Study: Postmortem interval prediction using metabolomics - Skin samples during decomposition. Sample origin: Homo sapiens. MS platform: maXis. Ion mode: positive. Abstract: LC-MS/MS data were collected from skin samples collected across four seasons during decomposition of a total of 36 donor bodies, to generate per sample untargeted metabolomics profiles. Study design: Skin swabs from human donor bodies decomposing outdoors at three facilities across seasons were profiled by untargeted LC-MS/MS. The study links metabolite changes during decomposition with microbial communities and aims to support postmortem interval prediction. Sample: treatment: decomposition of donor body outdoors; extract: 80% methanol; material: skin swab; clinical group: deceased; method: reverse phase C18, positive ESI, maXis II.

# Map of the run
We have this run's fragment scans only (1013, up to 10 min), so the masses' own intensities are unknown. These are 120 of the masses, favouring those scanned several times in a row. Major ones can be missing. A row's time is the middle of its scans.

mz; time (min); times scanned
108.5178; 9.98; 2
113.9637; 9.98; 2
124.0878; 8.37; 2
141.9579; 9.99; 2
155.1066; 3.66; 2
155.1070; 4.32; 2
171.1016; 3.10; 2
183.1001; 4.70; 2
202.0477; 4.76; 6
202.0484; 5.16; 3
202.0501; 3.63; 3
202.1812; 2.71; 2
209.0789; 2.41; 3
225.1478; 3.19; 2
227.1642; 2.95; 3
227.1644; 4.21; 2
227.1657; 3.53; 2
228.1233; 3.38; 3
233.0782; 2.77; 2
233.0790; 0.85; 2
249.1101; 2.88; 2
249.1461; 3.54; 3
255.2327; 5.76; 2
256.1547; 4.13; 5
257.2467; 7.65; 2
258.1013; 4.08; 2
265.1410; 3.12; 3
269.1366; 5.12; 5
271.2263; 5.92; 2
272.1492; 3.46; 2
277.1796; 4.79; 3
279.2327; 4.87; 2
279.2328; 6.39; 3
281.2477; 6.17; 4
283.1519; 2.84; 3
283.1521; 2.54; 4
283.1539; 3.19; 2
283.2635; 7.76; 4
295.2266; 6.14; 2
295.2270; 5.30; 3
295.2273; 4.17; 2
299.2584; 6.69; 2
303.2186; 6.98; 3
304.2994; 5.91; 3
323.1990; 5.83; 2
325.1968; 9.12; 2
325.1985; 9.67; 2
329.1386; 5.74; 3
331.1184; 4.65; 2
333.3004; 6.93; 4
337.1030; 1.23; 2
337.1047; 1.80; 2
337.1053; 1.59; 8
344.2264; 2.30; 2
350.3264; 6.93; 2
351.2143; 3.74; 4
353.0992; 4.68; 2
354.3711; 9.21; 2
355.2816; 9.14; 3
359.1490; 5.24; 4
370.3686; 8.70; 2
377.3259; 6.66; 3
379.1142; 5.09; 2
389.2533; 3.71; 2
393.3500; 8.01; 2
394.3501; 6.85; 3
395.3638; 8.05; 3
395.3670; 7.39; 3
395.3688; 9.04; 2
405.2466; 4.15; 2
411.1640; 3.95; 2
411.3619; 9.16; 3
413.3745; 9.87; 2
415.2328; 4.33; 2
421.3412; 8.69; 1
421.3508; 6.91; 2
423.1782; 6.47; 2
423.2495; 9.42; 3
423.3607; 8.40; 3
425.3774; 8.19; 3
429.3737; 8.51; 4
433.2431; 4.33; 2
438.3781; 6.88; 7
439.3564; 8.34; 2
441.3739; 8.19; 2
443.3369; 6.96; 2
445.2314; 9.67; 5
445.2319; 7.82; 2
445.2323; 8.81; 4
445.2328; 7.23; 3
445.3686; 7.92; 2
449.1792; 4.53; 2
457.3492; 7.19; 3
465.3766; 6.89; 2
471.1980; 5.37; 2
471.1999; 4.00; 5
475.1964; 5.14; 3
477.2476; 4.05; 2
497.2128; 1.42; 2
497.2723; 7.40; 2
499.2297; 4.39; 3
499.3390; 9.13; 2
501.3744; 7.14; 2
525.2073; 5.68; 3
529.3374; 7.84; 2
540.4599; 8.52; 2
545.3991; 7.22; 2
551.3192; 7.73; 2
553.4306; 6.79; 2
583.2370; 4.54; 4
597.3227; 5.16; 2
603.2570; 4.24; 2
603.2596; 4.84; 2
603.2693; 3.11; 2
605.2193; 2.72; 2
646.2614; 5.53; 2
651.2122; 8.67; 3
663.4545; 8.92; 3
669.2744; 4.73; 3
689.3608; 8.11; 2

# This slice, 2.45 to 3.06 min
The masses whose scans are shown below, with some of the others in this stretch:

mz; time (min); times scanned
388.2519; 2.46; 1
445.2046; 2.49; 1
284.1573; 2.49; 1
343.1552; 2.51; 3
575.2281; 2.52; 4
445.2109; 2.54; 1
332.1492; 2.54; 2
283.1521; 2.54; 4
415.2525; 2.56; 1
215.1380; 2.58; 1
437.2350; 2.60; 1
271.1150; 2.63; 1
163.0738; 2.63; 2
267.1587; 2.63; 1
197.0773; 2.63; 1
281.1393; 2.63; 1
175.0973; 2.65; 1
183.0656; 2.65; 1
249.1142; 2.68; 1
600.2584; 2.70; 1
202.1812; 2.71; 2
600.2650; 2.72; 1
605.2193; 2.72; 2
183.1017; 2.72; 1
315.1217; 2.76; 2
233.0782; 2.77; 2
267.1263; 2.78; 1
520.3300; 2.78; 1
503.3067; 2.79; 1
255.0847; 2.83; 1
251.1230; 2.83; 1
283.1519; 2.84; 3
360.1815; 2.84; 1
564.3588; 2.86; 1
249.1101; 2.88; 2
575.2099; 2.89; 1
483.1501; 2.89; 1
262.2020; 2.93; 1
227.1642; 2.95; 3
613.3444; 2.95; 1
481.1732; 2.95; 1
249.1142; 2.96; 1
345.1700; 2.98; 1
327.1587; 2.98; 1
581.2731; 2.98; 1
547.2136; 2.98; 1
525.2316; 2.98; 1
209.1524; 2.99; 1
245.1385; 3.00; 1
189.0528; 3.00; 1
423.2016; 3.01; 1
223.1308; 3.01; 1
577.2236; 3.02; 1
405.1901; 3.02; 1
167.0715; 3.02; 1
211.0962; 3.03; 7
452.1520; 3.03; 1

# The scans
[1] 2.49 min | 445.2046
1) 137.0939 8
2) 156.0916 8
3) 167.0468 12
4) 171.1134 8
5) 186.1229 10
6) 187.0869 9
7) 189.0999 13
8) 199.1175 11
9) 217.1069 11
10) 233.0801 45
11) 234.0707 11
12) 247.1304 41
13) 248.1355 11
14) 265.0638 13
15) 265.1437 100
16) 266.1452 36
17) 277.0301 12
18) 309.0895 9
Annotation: Likely formula C21H32O10 ([M+H]+, ion C21H33O10+). Estimated probability 0.80.
Possible structures for C21H32O10 [M+H]+ (probability): dihydrophaseic acid 4-O-glucoside, CC(C=CC1(O)C2(C)COC1(C)CC(OC1OC(CO)C(O)C(O)C1O)C2)=CC(=O)O: 0.21 | something else: 0.79
Annotated peaks: m/z 265.1437 C15H21O4+ | m/z 247.1304 C15H19O3+ | m/z 233.0801 C13H13O4+ | m/z 217.1069 C10H17O5+

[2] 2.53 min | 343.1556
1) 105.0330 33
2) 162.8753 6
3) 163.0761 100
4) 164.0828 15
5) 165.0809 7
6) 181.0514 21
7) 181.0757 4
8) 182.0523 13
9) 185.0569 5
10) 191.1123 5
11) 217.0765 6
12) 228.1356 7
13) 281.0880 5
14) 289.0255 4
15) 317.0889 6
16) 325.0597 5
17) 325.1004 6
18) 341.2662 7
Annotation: [M+H]+ of C20H22O5; best candidate, uncertain: Di(propylene glycol) dibenzoate, CC(COCC(C)OC(=O)c1ccccc1)OC(=O)c1ccccc1. A better scan would help confirm this. Estimated probability 0.50.
Possible structures for C20H22O5 [M+H]+ (probability): Di(propylene glycol) dibenzoate, CC(COCC(C)OC(=O)c1ccccc1)OC(=O)c1ccccc1: 0.50 | 2-(2-benzoyloxypropoxy)propyl benzoate, CC(COC(=O)c1ccccc1)OCC(C)OC(=O)c1ccccc1: 0.06 | 3-(3-benzoyloxypropoxy)propyl benzoate, O=C(OCCCOCCCOC(=O)c1ccccc1)c1ccccc1: 0.04 | something else: 0.40
Annotated peaks: m/z 181.0514 C9H9O4+ | m/z 163.0761 C10H11O2+ | m/z 105.0330 C7H5O+

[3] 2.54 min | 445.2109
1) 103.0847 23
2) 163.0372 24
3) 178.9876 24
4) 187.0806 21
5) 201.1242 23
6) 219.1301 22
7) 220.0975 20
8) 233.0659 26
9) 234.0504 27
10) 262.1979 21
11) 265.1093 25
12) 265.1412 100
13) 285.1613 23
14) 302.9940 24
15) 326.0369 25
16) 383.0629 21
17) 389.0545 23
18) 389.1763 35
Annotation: Ion formula probably C21H33O10+. A better scan would help confirm this. Much of the strong signal is not assigned to this ion.

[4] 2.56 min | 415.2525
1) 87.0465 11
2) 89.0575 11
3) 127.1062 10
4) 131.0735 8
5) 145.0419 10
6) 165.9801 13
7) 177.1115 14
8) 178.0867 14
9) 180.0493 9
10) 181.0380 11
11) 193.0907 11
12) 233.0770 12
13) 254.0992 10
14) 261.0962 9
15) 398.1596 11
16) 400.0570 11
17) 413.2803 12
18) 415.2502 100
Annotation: Ion formula C18H39O10+; adduct and structure open. A better scan would help confirm this.

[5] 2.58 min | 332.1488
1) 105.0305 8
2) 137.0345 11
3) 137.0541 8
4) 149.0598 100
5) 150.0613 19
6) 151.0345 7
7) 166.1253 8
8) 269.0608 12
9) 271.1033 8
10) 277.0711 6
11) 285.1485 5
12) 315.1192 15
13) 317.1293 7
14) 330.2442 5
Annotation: Likely formula C18H18O5 ([M+NH4]+, ion C18H22NO5+). A better scan would help confirm this. Estimated probability 0.71.
Possible structures for C18H18O5 [M+NH4]+ (probability): Diethylene glycol dibenzoate, O=C(OCCOCCOC(=O)c1ccccc1)c1ccccc1: 0.32 | something else: 0.68
Annotated peaks: m/z 149.0598 C9H9O2+

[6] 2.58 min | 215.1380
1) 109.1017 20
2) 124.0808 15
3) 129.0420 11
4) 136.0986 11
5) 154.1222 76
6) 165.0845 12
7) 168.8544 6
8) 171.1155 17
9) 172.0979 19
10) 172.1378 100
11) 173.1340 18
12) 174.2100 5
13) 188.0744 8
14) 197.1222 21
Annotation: Ion formula C10H19N2O3+; adduct and structure open. A better scan would help confirm this.

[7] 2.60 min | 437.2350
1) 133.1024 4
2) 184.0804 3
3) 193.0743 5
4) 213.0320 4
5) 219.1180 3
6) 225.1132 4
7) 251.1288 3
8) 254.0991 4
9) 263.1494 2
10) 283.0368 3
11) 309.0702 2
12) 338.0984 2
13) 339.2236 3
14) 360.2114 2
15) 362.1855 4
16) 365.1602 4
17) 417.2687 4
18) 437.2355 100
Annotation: Ion formula probably C18H38NaO10+. Another ion of the same compound would help confirm this.

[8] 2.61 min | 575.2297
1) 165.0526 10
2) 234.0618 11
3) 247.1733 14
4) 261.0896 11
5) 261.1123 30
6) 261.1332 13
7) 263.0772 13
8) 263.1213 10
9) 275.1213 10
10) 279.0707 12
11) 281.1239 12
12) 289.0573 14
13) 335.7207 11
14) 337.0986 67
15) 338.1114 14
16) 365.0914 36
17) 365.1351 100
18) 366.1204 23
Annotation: Ion formula probably C31H36NaO9+. A better scan would help confirm this. Estimated probability 0.67.
Annotated peaks: m/z 289.0573 C11H13O9+ | m/z 281.1239 C11H21O8+ | m/z 263.0772 C10H15O8+ | m/z 165.0526 C7H10NaO3+

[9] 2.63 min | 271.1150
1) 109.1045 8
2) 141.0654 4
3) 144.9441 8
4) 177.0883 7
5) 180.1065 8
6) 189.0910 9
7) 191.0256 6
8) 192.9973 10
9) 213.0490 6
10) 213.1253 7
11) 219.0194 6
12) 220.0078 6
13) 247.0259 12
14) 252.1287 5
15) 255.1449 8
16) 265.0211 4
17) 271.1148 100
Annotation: Ion formula C11H20NaO6+; adduct and structure open. Another ion of the same compound would help confirm this.

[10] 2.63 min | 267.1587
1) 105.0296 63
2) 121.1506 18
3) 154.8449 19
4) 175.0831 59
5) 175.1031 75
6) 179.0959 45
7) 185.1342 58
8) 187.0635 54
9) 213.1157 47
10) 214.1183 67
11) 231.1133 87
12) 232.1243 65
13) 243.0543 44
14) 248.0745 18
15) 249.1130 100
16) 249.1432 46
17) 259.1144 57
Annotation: Ion formula C15H23O4+; adduct and structure open. A better scan would help confirm this. Much of the strong signal is not assigned to this ion.

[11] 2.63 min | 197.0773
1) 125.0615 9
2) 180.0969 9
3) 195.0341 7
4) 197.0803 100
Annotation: Ion formula probably C8H14NaO4+. Another ion of the same compound would help confirm this.

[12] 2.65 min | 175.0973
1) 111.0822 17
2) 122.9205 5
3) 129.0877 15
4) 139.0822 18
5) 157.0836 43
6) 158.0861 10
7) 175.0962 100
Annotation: Ion formula C8H15O4+; adduct and structure open. A better scan would help confirm this.

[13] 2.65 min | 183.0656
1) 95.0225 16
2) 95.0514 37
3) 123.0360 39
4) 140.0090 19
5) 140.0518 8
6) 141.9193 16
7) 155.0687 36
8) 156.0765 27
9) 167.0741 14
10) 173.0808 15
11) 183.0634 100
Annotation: Ion formula C9H11O4+; adduct and structure open. A better scan would help confirm this.

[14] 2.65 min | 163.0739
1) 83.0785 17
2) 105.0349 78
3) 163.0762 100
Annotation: Ion formula C10H11O2+; adduct and structure open. A better scan would help confirm this. Estimated probability 0.97.
Possible structures for C10H10O2 [M+H]+ (probability): Benzoylacetone, CC(=O)CC(=O)c1ccccc1: 0.26 | Allyl benzoate, C=CCOC(=O)c1ccccc1: 0.13 | cyclopropyl benzoate, O=C(OC1CC1)c1ccccc1: 0.03 | something else: 0.58
Annotated peaks: m/z 163.0762 C10H11O2+ precursor | m/z 105.0349 C7H5O+

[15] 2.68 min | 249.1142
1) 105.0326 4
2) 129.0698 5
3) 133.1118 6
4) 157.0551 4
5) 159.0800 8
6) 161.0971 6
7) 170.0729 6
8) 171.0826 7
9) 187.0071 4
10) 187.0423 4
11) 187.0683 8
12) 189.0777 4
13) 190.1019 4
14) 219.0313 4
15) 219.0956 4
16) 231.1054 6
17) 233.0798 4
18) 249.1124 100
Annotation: Ion formula probably C14H17O4+. A better scan would help confirm this.

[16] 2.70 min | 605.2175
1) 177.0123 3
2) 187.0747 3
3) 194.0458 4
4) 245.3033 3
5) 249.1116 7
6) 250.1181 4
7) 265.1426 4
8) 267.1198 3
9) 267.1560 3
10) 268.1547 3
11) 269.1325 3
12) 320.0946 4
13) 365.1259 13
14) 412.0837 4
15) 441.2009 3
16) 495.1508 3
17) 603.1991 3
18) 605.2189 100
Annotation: Tentatively Lyoniresinol 9'-glucoside, COc1cc(C2c3c(cc(OC)c(O)c3OC)CC(CO)C2COC2OC(CO)C(O)C(O)C2O)cc(OC)c1O or a related isomer (C28H38O13, [M+Na]+). Estimated probability 0.61.
Annotated peaks: m/z 605.2189 C28H38NaO13+ precursor | m/z 267.1560 C13H24NaO4+

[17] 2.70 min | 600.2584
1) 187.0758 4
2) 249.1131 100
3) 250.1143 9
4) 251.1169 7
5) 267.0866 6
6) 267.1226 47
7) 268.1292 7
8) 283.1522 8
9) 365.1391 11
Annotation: Tentatively Lyoniresinol 9'-glucoside, COc1cc(C2c3c(cc(OC)c(O)c3OC)CC(CO)C2COC2OC(CO)C(O)C(O)C2O)cc(OC)c1O or a related isomer (C28H38O13, [M+NH4]+). Estimated probability 0.67.
Annotated peaks: m/z 283.1522 C15H23O5+ | m/z 267.1226 C14H19O5+ | m/z 267.0866 C13H15O6+ | m/z 249.1131 C14H17O4+ | m/z 187.0758 C12H11O2+

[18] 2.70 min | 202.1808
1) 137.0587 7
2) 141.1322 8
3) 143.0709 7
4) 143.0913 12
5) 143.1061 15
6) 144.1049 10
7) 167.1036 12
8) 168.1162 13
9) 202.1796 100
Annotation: Ion formula C11H24NO2+; adduct and structure open. A better scan would help confirm this.

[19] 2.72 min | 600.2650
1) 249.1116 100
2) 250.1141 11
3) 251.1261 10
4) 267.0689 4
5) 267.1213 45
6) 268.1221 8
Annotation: Elutes with scan 16, and together they fit one molecule, C28H38O13, as [M+Na]+ there and [M+NH4]+ here. Tentatively Lyoniresinol 9'-glucoside, COc1cc(C2c3c(cc(OC)c(O)c3OC)CC(CO)C2COC2OC(CO)C(O)C(O)C2O)cc(OC)c1O or a related isomer (C28H38O13, [M+NH4]+). Estimated probability 0.55. Class: Lignan glycosides.
Annotated peaks: m/z 267.1213 C14H19O5+ | m/z 267.0689 C9H15O9+ | m/z 251.1261 C14H19O4+ | m/z 249.1116 C14H17O4+

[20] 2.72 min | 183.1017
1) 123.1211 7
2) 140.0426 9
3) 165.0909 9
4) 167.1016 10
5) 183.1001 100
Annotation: Ion formula probably C10H15O3+.

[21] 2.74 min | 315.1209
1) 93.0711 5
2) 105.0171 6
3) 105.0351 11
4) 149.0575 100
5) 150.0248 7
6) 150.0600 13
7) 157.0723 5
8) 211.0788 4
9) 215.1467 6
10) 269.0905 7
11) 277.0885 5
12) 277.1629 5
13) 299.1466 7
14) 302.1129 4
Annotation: Ion formula probably C18H19O5+. A better scan would help confirm this. Much of the strong signal is not assigned to this ion.

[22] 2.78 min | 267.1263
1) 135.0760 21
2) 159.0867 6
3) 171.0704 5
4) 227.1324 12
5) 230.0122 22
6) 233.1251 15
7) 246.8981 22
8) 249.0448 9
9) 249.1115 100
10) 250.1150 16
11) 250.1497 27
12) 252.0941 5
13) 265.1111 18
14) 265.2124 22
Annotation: Ion formula probably C15H15N4O+. A better scan would help confirm this.

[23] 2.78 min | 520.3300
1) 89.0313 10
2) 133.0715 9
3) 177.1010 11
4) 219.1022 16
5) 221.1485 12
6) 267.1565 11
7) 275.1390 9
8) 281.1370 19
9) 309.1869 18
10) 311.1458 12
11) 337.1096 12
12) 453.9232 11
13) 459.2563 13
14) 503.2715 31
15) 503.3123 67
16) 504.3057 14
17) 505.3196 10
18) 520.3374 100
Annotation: Ion formula probably C22H50NO12+. A better scan would help confirm this.

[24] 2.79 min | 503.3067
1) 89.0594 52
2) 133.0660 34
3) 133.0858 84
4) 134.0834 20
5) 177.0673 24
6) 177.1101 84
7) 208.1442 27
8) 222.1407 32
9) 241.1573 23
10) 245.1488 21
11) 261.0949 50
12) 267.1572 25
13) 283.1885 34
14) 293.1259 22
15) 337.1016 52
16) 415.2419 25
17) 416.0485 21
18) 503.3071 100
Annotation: Likely undecaethylene glycol, OCCOCCOCCOCCOCCOCCOCCOCCOCCOCCOCCO (C22H46O12, [M+H]+).

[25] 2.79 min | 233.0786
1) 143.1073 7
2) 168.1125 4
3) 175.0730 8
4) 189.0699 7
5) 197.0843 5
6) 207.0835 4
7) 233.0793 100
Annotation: Ion formula probably C11H14NaO4+. Another ion of the same compound would help confirm this.

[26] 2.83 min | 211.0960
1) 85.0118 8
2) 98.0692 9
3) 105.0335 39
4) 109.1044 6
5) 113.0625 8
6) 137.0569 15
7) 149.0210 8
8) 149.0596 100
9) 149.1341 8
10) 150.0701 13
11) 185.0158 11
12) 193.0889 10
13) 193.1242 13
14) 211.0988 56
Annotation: Likely 2-(2-Hydroxyethoxy)ethyl benzoate, O=C(OCCOCCO)c1ccccc1 (C11H14O4, [M+H]+). Estimated probability 0.76. Class: Benzene and substituted derivatives. A better scan would help confirm this.
Possible structures for C11H14O4 [M+H]+ (probability): 2-(2-Hydroxyethoxy)ethyl benzoate, O=C(OCCOCCO)c1ccccc1: 0.76 | something else: 0.24
Annotated peaks: m/z 211.0988 C11H15O4+ precursor | m/z 149.0596 C9H9O2+ (piece *CCOC(=O)c1ccccc1) | m/z 105.0335 C7H5O+ benzoyl

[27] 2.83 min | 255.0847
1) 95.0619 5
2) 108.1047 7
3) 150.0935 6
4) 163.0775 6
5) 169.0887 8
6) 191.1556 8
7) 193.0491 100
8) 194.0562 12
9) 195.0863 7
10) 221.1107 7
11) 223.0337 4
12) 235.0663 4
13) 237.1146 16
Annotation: Likely formula C12H14O6 ([M+H]+, ion C12H15O6+). A better scan would help confirm this. Estimated probability 0.85.
Possible structures for C12H14O6 [M+H]+ (probability): Bis(2-Hydroxyethyl) terephthalate, O=C(OCCO)c1ccc(C(=O)OCCO)cc1: 0.13 | 4-[2-(2-hydroxyethoxy)ethoxycarbonyl]benzoic acid, O=C(O)c1ccc(C(=O)OCCOCCO)cc1: 0.05 | bis(2-hydroxyethyl) benzene-1,2-dicarboxylate, O=C(OCCO)c1ccccc1C(=O)OCCO: 0.04 | bis(1-hydroxyethyl) benzene-1,2-dicarboxylate, CC(O)OC(=O)c1ccccc1C(=O)OC(C)O: 0.03 | something else: 0.75
Annotated peaks: m/z 193.0491 C10H9O4+

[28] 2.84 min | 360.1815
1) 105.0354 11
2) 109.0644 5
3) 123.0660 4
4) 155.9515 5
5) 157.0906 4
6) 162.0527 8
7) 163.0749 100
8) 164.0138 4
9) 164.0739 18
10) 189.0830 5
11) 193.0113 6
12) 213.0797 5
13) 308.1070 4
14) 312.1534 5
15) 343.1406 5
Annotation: [M+NH4]+ of C20H22O5; best candidate, uncertain: Di(propylene glycol) dibenzoate, CC(COCC(C)OC(=O)c1ccccc1)OC(=O)c1ccccc1. Estimated probability 0.57. Class: Benzene and substituted derivatives.
Possible structures for C20H22O5 [M+NH4]+ (probability): Di(propylene glycol) dibenzoate, CC(COCC(C)OC(=O)c1ccccc1)OC(=O)c1ccccc1: 0.57 | 2-(2-benzoyloxypropoxy)propyl benzoate, CC(COC(=O)c1ccccc1)OCC(C)OC(=O)c1ccccc1: 0.12 | 2-(1-benzoyloxypropan-2-yloxy)propyl benzoate, CC(COC(=O)c1ccccc1)OC(C)COC(=O)c1ccccc1: 0.06 | 3-(3-benzoyloxypropoxy)propyl benzoate, O=C(OCCCOCCCOC(=O)c1ccccc1)c1ccccc1: 0.04 | something else: 0.21
Annotated peaks: m/z 193.0113 C9H5O5+ | m/z 163.0749 C10H11O2+ | m/z 123.0660 C4H11O4+ | m/z 109.0644 C7H9O+

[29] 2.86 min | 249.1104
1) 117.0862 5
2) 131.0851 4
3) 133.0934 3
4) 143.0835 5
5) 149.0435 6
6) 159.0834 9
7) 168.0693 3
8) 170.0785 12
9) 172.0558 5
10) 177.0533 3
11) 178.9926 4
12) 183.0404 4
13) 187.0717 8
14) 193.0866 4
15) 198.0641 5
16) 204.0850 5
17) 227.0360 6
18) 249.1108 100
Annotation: Ion formula probably C14H17O4+. A better scan would help confirm this.

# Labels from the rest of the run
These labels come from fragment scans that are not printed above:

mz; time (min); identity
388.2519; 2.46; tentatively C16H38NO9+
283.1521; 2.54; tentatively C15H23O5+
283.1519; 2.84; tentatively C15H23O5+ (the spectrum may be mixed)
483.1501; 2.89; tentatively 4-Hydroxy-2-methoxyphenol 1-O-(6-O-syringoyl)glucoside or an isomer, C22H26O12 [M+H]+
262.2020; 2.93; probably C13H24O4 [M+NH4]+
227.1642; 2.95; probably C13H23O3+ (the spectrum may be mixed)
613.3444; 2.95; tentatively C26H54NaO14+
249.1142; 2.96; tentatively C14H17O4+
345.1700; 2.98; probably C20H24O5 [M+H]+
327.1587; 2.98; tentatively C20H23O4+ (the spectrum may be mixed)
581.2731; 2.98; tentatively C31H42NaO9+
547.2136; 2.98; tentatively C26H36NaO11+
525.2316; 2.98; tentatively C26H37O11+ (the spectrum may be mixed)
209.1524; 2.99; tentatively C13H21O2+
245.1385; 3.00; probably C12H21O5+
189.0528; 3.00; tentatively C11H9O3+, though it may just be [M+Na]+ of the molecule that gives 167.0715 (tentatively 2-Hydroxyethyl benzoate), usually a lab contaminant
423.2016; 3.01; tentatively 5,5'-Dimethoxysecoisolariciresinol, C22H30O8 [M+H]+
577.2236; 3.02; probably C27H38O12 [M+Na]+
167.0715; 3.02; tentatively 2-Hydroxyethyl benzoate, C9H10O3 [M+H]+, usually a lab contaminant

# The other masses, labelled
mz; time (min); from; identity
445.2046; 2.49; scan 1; probably C21H32O10 [M+H]+
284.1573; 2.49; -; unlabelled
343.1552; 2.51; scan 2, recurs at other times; tentatively Di(propylene glycol) dibenzoate, C20H22O5 [M+H]+, usually a lab contaminant (perhaps background, or a peak's tail)
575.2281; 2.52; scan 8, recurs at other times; tentatively C31H36NaO9+ (perhaps background, or a peak's tail)
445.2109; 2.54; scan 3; tentatively C21H33O10+ (the spectrum may be mixed)
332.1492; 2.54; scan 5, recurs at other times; probably C18H18O5 [M+NH4]+ (perhaps background, or a peak's tail)
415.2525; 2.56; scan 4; probably C18H39O10+
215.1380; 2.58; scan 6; probably C10H19N2O3+
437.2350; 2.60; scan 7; tentatively C18H38NaO10+
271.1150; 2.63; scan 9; probably C11H20NaO6+
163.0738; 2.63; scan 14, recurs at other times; probably C10H11O2+ (perhaps background, or a peak's tail)
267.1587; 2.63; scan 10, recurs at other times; probably C15H23O4+ (the spectrum may be mixed) (perhaps background, or a peak's tail)
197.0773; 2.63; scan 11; tentatively C8H14NaO4+
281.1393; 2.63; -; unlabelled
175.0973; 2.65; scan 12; probably C8H15O4+
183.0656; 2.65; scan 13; probably C9H11O4+
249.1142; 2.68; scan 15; tentatively C14H17O4+
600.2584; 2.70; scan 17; tentatively Lyoniresinol 9'-glucoside or an isomer, C28H38O13 [M+NH4]+
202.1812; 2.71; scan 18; probably C11H24NO2+
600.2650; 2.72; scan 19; tentatively Lyoniresinol 9'-glucoside or an isomer, C28H38O13 [M+NH4]+
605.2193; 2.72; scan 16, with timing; probably [M+Na]+ of the molecule that gives 600.2650 (tentatively Lyoniresinol 9'-glucoside or an isomer)
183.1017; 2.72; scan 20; tentatively C10H15O3+
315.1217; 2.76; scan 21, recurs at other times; tentatively C18H19O5+ (the spectrum may be mixed) (perhaps background, or a peak's tail)
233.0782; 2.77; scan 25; tentatively C11H14NaO4+
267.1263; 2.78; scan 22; tentatively C15H15N4O+
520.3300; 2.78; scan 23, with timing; probably [M+NH4]+ of the molecule that gives 503.3067 (likely undecaethylene glycol), usually a lab contaminant
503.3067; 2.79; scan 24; likely undecaethylene glycol, C22H46O12 [M+H]+, usually a lab contaminant
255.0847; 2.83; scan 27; probably C12H14O6 [M+H]+
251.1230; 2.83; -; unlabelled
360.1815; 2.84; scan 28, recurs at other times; tentatively Di(propylene glycol) dibenzoate, C20H22O5 [M+NH4]+, usually a lab contaminant (perhaps background, or a peak's tail)
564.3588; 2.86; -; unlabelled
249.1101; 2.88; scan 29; tentatively C14H17O4+
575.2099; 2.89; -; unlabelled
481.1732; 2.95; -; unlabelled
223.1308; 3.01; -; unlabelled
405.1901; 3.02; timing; probably [M+H-H2O]+ of the molecule that gives 423.2016 (tentatively 5,5'-Dimethoxysecoisolariciresinol)
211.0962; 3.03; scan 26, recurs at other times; likely 2-(2-Hydroxyethoxy)ethyl benzoate, C11H14O4 [M+H]+, usually a lab contaminant (perhaps background, or a peak's tail)
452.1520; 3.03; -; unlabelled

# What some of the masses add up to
- At 2.72 min, 2 masses probably come from one molecule, tentatively Lyoniresinol 9'-glucoside or an isomer (C28H38O13): 600.2650 [M+NH4]+ and 605.2193 [M+Na]+.
- At 2.79 min, 2 masses probably come from one molecule, likely undecaethylene glycol (C22H46O12), usually a lab contaminant: 503.3067 [M+H]+ and 520.3300 [M+NH4]+.
- At 3.01 min, 2 masses probably come from one molecule, tentatively 5,5'-Dimethoxysecoisolariciresinol (C22H30O8): 423.2016 [M+H]+ and 405.1901 [M+H-H2O]+.